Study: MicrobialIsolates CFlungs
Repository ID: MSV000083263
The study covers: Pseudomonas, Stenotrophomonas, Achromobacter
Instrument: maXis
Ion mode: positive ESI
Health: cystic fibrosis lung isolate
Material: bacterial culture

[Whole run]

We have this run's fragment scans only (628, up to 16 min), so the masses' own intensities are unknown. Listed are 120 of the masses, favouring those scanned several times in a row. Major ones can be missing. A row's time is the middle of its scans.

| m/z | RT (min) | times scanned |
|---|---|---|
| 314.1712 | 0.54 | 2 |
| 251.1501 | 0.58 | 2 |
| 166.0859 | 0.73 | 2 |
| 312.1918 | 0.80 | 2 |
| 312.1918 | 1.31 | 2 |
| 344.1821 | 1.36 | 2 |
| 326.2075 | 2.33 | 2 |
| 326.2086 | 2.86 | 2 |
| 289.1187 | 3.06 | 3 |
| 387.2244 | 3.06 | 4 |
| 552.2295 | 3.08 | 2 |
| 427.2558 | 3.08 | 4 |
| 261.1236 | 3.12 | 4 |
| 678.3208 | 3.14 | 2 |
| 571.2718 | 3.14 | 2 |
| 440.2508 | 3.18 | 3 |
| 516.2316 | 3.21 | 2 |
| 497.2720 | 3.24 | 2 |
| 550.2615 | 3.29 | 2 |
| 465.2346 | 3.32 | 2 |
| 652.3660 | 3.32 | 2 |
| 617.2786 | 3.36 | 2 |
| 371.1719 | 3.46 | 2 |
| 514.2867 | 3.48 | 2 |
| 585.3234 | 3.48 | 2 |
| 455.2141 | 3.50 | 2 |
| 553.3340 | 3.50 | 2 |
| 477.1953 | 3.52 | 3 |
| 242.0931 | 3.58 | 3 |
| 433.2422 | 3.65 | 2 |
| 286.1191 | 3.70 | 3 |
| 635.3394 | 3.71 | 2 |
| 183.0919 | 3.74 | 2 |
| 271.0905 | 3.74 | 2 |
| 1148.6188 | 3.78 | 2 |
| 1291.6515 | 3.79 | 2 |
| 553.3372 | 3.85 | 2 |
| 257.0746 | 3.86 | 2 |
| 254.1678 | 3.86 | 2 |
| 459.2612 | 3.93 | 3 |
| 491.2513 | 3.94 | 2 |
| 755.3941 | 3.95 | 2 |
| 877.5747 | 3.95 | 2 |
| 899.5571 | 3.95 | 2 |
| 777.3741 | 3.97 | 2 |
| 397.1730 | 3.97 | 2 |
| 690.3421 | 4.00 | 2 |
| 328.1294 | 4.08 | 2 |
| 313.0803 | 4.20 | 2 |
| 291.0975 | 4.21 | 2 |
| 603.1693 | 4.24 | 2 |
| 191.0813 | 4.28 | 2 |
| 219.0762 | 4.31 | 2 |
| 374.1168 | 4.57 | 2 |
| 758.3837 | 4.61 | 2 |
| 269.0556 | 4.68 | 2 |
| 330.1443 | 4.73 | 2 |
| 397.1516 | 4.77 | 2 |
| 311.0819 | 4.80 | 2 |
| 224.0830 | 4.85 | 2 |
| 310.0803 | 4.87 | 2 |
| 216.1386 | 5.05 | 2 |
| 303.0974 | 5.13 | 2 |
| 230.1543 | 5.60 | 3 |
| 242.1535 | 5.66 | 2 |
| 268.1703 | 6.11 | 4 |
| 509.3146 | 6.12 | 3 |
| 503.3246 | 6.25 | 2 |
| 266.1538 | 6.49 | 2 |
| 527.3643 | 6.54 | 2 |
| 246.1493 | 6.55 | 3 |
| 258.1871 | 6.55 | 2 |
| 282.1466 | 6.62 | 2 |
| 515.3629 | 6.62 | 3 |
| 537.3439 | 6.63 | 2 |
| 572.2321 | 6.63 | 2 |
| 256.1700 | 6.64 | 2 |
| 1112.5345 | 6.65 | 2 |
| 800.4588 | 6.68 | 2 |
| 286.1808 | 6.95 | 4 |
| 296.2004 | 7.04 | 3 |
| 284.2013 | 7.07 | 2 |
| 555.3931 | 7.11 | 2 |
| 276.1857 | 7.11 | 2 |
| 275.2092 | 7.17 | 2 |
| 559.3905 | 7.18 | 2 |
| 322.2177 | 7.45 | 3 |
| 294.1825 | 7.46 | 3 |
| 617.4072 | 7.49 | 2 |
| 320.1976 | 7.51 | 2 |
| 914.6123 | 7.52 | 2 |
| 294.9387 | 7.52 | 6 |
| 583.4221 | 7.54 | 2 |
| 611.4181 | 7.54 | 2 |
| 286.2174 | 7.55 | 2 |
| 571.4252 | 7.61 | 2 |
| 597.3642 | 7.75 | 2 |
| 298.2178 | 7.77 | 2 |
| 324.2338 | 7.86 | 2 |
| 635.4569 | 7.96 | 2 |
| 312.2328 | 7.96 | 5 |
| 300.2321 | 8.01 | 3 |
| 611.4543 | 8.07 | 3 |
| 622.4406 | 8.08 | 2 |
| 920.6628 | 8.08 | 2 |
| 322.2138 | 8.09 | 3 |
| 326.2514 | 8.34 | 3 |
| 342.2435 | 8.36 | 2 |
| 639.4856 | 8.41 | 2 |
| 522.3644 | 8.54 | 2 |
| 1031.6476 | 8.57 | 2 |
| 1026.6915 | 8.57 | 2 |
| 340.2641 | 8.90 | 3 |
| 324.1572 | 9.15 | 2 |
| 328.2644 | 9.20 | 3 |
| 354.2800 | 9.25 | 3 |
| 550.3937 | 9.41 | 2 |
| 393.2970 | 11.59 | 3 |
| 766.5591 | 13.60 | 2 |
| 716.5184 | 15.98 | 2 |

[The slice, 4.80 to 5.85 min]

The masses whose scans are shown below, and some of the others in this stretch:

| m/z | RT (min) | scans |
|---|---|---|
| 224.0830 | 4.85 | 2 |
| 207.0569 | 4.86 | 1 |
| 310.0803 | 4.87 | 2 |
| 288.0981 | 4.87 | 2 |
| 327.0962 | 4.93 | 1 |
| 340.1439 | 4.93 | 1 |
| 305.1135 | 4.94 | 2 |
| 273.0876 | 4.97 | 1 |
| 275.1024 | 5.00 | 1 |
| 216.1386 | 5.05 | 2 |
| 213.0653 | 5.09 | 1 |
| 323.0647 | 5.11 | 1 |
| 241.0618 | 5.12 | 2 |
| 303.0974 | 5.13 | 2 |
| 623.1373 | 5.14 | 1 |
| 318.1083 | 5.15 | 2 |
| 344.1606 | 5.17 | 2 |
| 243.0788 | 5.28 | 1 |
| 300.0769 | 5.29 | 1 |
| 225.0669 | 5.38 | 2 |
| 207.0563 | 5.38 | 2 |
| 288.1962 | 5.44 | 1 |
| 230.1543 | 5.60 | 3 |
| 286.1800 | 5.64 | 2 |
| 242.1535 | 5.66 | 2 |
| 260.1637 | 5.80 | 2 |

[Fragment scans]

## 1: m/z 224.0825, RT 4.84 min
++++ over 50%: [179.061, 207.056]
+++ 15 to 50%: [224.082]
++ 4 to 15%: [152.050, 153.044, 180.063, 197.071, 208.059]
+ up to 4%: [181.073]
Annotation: [M+H]+ of phenazine-1-carboxamide (C13H9N3O); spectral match. c12nc3ccccc3nc1cccc2C(N)=O.
Annotated peaks:
  152.050 C11H6N+
  179.061 C12H7N2+
  197.071 C12H9N2O+
  207.056 C13H7N2O+
  224.082 precursor

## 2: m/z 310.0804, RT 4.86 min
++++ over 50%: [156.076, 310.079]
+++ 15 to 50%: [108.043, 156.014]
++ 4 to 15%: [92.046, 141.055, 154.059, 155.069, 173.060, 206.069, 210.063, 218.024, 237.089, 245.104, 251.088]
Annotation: Tentative composition C14H13N3NaO4+. Another ion of the same compound would help confirm this. Estimated probability 0.72.
Annotated peaks:
  108.043 C6H6NO+
  141.055 C7H9O3+
  156.076 C6H10N3O2+
  173.060 C11H9O2+
  206.069 C11H9N3Na+
  210.063 C10H9N3NaO+
  310.079 precursor

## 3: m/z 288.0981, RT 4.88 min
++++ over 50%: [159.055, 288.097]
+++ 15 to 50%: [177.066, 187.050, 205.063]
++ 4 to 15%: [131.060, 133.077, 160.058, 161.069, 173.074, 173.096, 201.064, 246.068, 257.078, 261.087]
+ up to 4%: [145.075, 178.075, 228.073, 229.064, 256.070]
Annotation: Likely formula C14H13N3O4 ([M+H]+, ion C14H14N3O4+). Estimated probability 0.71.
Annotated peaks:
  131.060 C8H7N2+
  145.075 C9H9N2+
  159.055 C9H7N2O+
  173.096 C12H13O+
  177.066 C9H9N2O2+
  187.050 C10H7N2O2+
  205.063 C13H7N3+•
  256.070 C13H10N3O3+
  261.087 C13H13N2O4+
  288.097 precursor

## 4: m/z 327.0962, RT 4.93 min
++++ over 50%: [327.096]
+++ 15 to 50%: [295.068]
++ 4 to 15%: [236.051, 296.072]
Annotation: Likely formula C15H16N2O5 ([M+Na]+, ion C15H16N2NaO5+). Another ion of the same compound would help confirm this. Estimated probability 0.88.
Annotated peaks:
  236.051 C9H11NNaO5+
  295.068 C14H12N2NaO4+
  327.096 precursor

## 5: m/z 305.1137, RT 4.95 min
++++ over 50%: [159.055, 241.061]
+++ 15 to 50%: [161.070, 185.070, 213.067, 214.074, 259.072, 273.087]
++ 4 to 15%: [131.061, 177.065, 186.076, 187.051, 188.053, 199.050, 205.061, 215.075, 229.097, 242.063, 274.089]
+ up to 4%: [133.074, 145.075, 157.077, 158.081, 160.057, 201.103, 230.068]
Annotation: Elutes with scan 4, and together they fit one molecule, C15H16N2O5, as [M+Na]+ there and [M+H]+ here. That would make the ion C15H17N2O5+.
Annotated peaks:
  131.061 C8H7N2+
  159.055 C9H7N2O+
  161.070 C9H9N2O+
  177.065 C9H9N2O2+
  185.070 C11H9N2O+
  186.076 C8H12NO4+
  187.051 C10H7N2O2+
  199.050 C11H7N2O2+
  205.061 C10H9N2O3+
  213.067 C12H9N2O2+
  214.074 C12H10N2O2+•
  229.097 C13H13N2O2+
  241.061 C13H9N2O3+
  259.072 C13H11N2O4+
  273.087 C14H13N2O4+

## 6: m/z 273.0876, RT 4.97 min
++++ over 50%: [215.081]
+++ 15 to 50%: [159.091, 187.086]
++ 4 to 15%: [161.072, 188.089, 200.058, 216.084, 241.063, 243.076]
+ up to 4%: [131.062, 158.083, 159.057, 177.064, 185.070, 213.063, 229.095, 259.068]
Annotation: Likely formula C14H12N2O4 ([M+H]+, ion C14H13N2O4+). Estimated probability 0.72.
Annotated peaks:
  159.091 C10H11N2+
  161.072 C9H9N2O+
  187.086 C11H11N2O+
  215.081 C12H11N2O2+
  243.076 C13H11N2O3+
Structure candidates for C14H12N2O4 [M+H]+, most likely first:
  COC(=O)c1ccnc(-c2cc(C(=O)OC)ccn2)c1, p=13%
  something else, p=87%

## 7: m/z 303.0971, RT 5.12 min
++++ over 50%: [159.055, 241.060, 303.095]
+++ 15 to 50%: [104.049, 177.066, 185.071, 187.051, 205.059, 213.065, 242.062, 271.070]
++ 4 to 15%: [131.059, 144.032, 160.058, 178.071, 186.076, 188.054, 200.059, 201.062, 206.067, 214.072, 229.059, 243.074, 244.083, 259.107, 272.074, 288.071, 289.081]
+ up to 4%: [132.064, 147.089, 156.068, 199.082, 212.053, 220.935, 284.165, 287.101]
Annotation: Precursor loses CH4O to 271.070, C2H4O2 to 243.074. Small ions: 104.049 C7H6N+. Ranked ion formulas (unconfirmed): C15H15N2O5+ 0.25. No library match.

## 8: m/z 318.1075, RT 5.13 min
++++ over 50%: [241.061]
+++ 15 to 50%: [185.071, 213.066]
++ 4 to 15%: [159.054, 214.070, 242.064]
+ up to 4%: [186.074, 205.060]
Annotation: Tentative composition C15H16N3O5+. Estimated probability 0.73.
Annotated peaks:
  159.054 C9H7N2O+
  185.071 C11H9N2O+
  213.066 C12H9N2O2+
  241.061 C13H9N2O3+

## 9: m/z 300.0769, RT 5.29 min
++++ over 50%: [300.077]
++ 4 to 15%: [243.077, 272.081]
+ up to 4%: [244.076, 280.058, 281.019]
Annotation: Precursor loses CO to 272.081. Ranked ion formulas (unconfirmed): C18H10N3O2+ 0.39. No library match.

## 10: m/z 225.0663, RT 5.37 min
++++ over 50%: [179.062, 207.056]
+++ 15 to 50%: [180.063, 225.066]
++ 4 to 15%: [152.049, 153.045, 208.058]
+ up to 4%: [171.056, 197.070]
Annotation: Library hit: phenazine-1-carboxylic acid; C13H8N2O2; [M+H]+; O=C(O)c1cccc2nc3ccccc3nc12.
Annotated peaks:
  152.049 C11H6N+
  171.056 C10H7N2O+
  179.062 C12H7N2+
  197.070 C12H9N2O+
  207.056 C13H7N2O+
  225.066 precursor

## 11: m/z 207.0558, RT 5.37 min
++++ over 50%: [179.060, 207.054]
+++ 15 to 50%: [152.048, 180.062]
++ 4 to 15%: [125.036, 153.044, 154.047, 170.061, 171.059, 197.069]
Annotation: Appears at about the same time as scan 10, and the two masses fit one molecule, C13H8N2O2, as [M+H]+ there and [M+H-H2O]+ here. The ion is then C13H7N2O+.
Annotated peaks:
  179.060 C12H7N2+
  207.054 precursor

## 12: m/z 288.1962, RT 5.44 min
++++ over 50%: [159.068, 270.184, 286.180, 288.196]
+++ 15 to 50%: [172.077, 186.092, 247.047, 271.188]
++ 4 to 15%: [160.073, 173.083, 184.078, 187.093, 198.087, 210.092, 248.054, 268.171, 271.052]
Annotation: Ion formula C18H26NO2+; adduct and structure open.

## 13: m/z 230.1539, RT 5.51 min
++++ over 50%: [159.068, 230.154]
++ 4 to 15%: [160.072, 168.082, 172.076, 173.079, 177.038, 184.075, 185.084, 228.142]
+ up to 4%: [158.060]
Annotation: Likely formula C15H19NO ([M+H]+, ion C15H20NO+). Estimated probability 0.99.
Annotated peaks:
  158.060 C10H8NO+
  159.068 C10H9NO+•
  168.082 C12H10N+
  172.076 C11H10NO+
  230.154 precursor
Structure candidates for C15H19NO [M+H]+, most likely first:
  2-hexyl-1H-quinolin-4-one, CCCCCCc1cc(=O)c2ccccc2[nH]1 (in silico), p=15%
  2-(2,3-dimethylbutyl)quinoline-4-one, CC(C)C(C)Cc1cc(=O)c2ccccc2[nH]1, p=6%
  something else, p=79%

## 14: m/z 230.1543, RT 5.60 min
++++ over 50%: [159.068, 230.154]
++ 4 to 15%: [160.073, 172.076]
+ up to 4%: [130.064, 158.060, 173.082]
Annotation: Likely formula C15H19NO ([M+H]+, ion C15H20NO+). Estimated probability 0.99.
Annotated peaks:
  159.068 C10H9NO+•
  172.076 C11H10NO+
  230.154 precursor
Structure candidates for C15H19NO [M+H]+, most likely first:
  2-hexyl-1H-quinolin-4-one, CCCCCCc1cc(=O)c2ccccc2[nH]1 (in silico), p=19%
  2-(2,3-dimethylbutyl)quinoline-4-one, CC(C)C(C)Cc1cc(=O)c2ccccc2[nH]1, p=7%
  something else, p=74%

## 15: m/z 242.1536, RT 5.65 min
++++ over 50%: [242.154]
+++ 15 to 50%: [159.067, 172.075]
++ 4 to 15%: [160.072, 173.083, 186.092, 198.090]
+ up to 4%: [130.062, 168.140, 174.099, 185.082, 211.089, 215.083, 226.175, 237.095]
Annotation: Ion formula C16H20NO+; adduct and structure open. Estimated probability 1.00.
Annotated peaks:
  159.067 C10H9NO+•
  172.075 C11H10NO+
  173.083 C11H11NO+•
  185.082 C12H11NO+•
  186.092 C12H12NO+
  198.090 C13H12NO+
  242.154 precursor

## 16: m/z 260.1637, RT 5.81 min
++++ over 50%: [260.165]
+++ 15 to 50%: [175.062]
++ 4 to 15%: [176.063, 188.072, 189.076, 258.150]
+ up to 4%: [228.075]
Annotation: Ranked ion formulas (unconfirmed): C16H22NO2+ 0.40. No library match.

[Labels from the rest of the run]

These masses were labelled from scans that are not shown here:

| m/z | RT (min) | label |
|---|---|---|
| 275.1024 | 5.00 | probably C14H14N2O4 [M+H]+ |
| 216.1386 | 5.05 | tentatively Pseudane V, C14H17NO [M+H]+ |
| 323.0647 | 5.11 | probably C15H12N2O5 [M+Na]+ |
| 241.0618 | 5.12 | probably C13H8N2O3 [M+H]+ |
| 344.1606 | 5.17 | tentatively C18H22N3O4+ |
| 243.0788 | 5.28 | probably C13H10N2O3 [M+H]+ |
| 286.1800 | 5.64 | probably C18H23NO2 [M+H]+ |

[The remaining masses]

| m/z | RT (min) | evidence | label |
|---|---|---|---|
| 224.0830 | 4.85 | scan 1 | putatively phenazine-1-carboxamide, C13H9N3O [M+H]+ |
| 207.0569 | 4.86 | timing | probably [M+H-NH3]+ of the molecule that gives 224.0830 (putatively phenazine-1-carboxamide) |
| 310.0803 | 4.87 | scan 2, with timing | probably [M+Na]+ of the molecule that gives 288.0981 (C14H13N3O4) |
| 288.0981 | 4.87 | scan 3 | probably C14H13N3O4 [M+H]+ |
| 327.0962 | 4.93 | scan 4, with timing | probably [M+Na]+ of the molecule that gives 305.1135 (C15H16N2O5) |
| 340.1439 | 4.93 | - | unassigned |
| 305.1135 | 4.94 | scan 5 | probably C15H16N2O5 [M+H]+ |
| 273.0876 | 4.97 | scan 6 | probably C14H12N2O4 [M+H]+ |
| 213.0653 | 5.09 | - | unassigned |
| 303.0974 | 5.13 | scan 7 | unassigned |
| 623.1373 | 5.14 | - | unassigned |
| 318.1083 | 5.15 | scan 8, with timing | probably [M+NH4]+ of the molecule that gives 323.0647 (C15H12N2O5) |
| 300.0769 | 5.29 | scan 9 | unassigned |
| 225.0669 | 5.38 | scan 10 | putatively phenazine-1-carboxylic acid, C13H8N2O2 [M+H]+ |
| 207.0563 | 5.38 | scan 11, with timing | probably [M+H-H2O]+ of the molecule that gives 225.0669 (putatively phenazine-1-carboxylic acid) |
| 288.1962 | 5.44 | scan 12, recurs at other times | probably C18H26NO2+ (perhaps background, or a peak's tail) |
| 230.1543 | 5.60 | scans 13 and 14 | probably C15H19NO [M+H]+ |
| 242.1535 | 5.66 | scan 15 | C16H20NO+ |
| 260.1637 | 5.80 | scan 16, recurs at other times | unassigned (perhaps background, or a peak's tail) |

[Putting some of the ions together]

- At 4.85 min, 2 masses probably come from one molecule, putatively phenazine-1-carboxamide (C13H9N3O): 224.0830 [M+H]+ and 207.0569 [M+H-NH3]+.
- At 4.87 min, 2 masses probably come from one molecule, C14H13N3O4: 288.0981 [M+H]+ and 310.0803 [M+Na]+.
- At 4.94 min, 2 masses probably come from one molecule, C15H16N2O5: 305.1135 [M+H]+ and 327.0962 [M+Na]+.
- At 5.11 min, 2 masses probably come from one molecule, C15H12N2O5: 323.0647 [M+Na]+ and 318.1083 [M+NH4]+.
- At 5.38 min, 2 masses probably come from one molecule, putatively phenazine-1-carboxylic acid (C13H8N2O2): 225.0669 [M+H]+ and 207.0563 [M+H-H2O]+.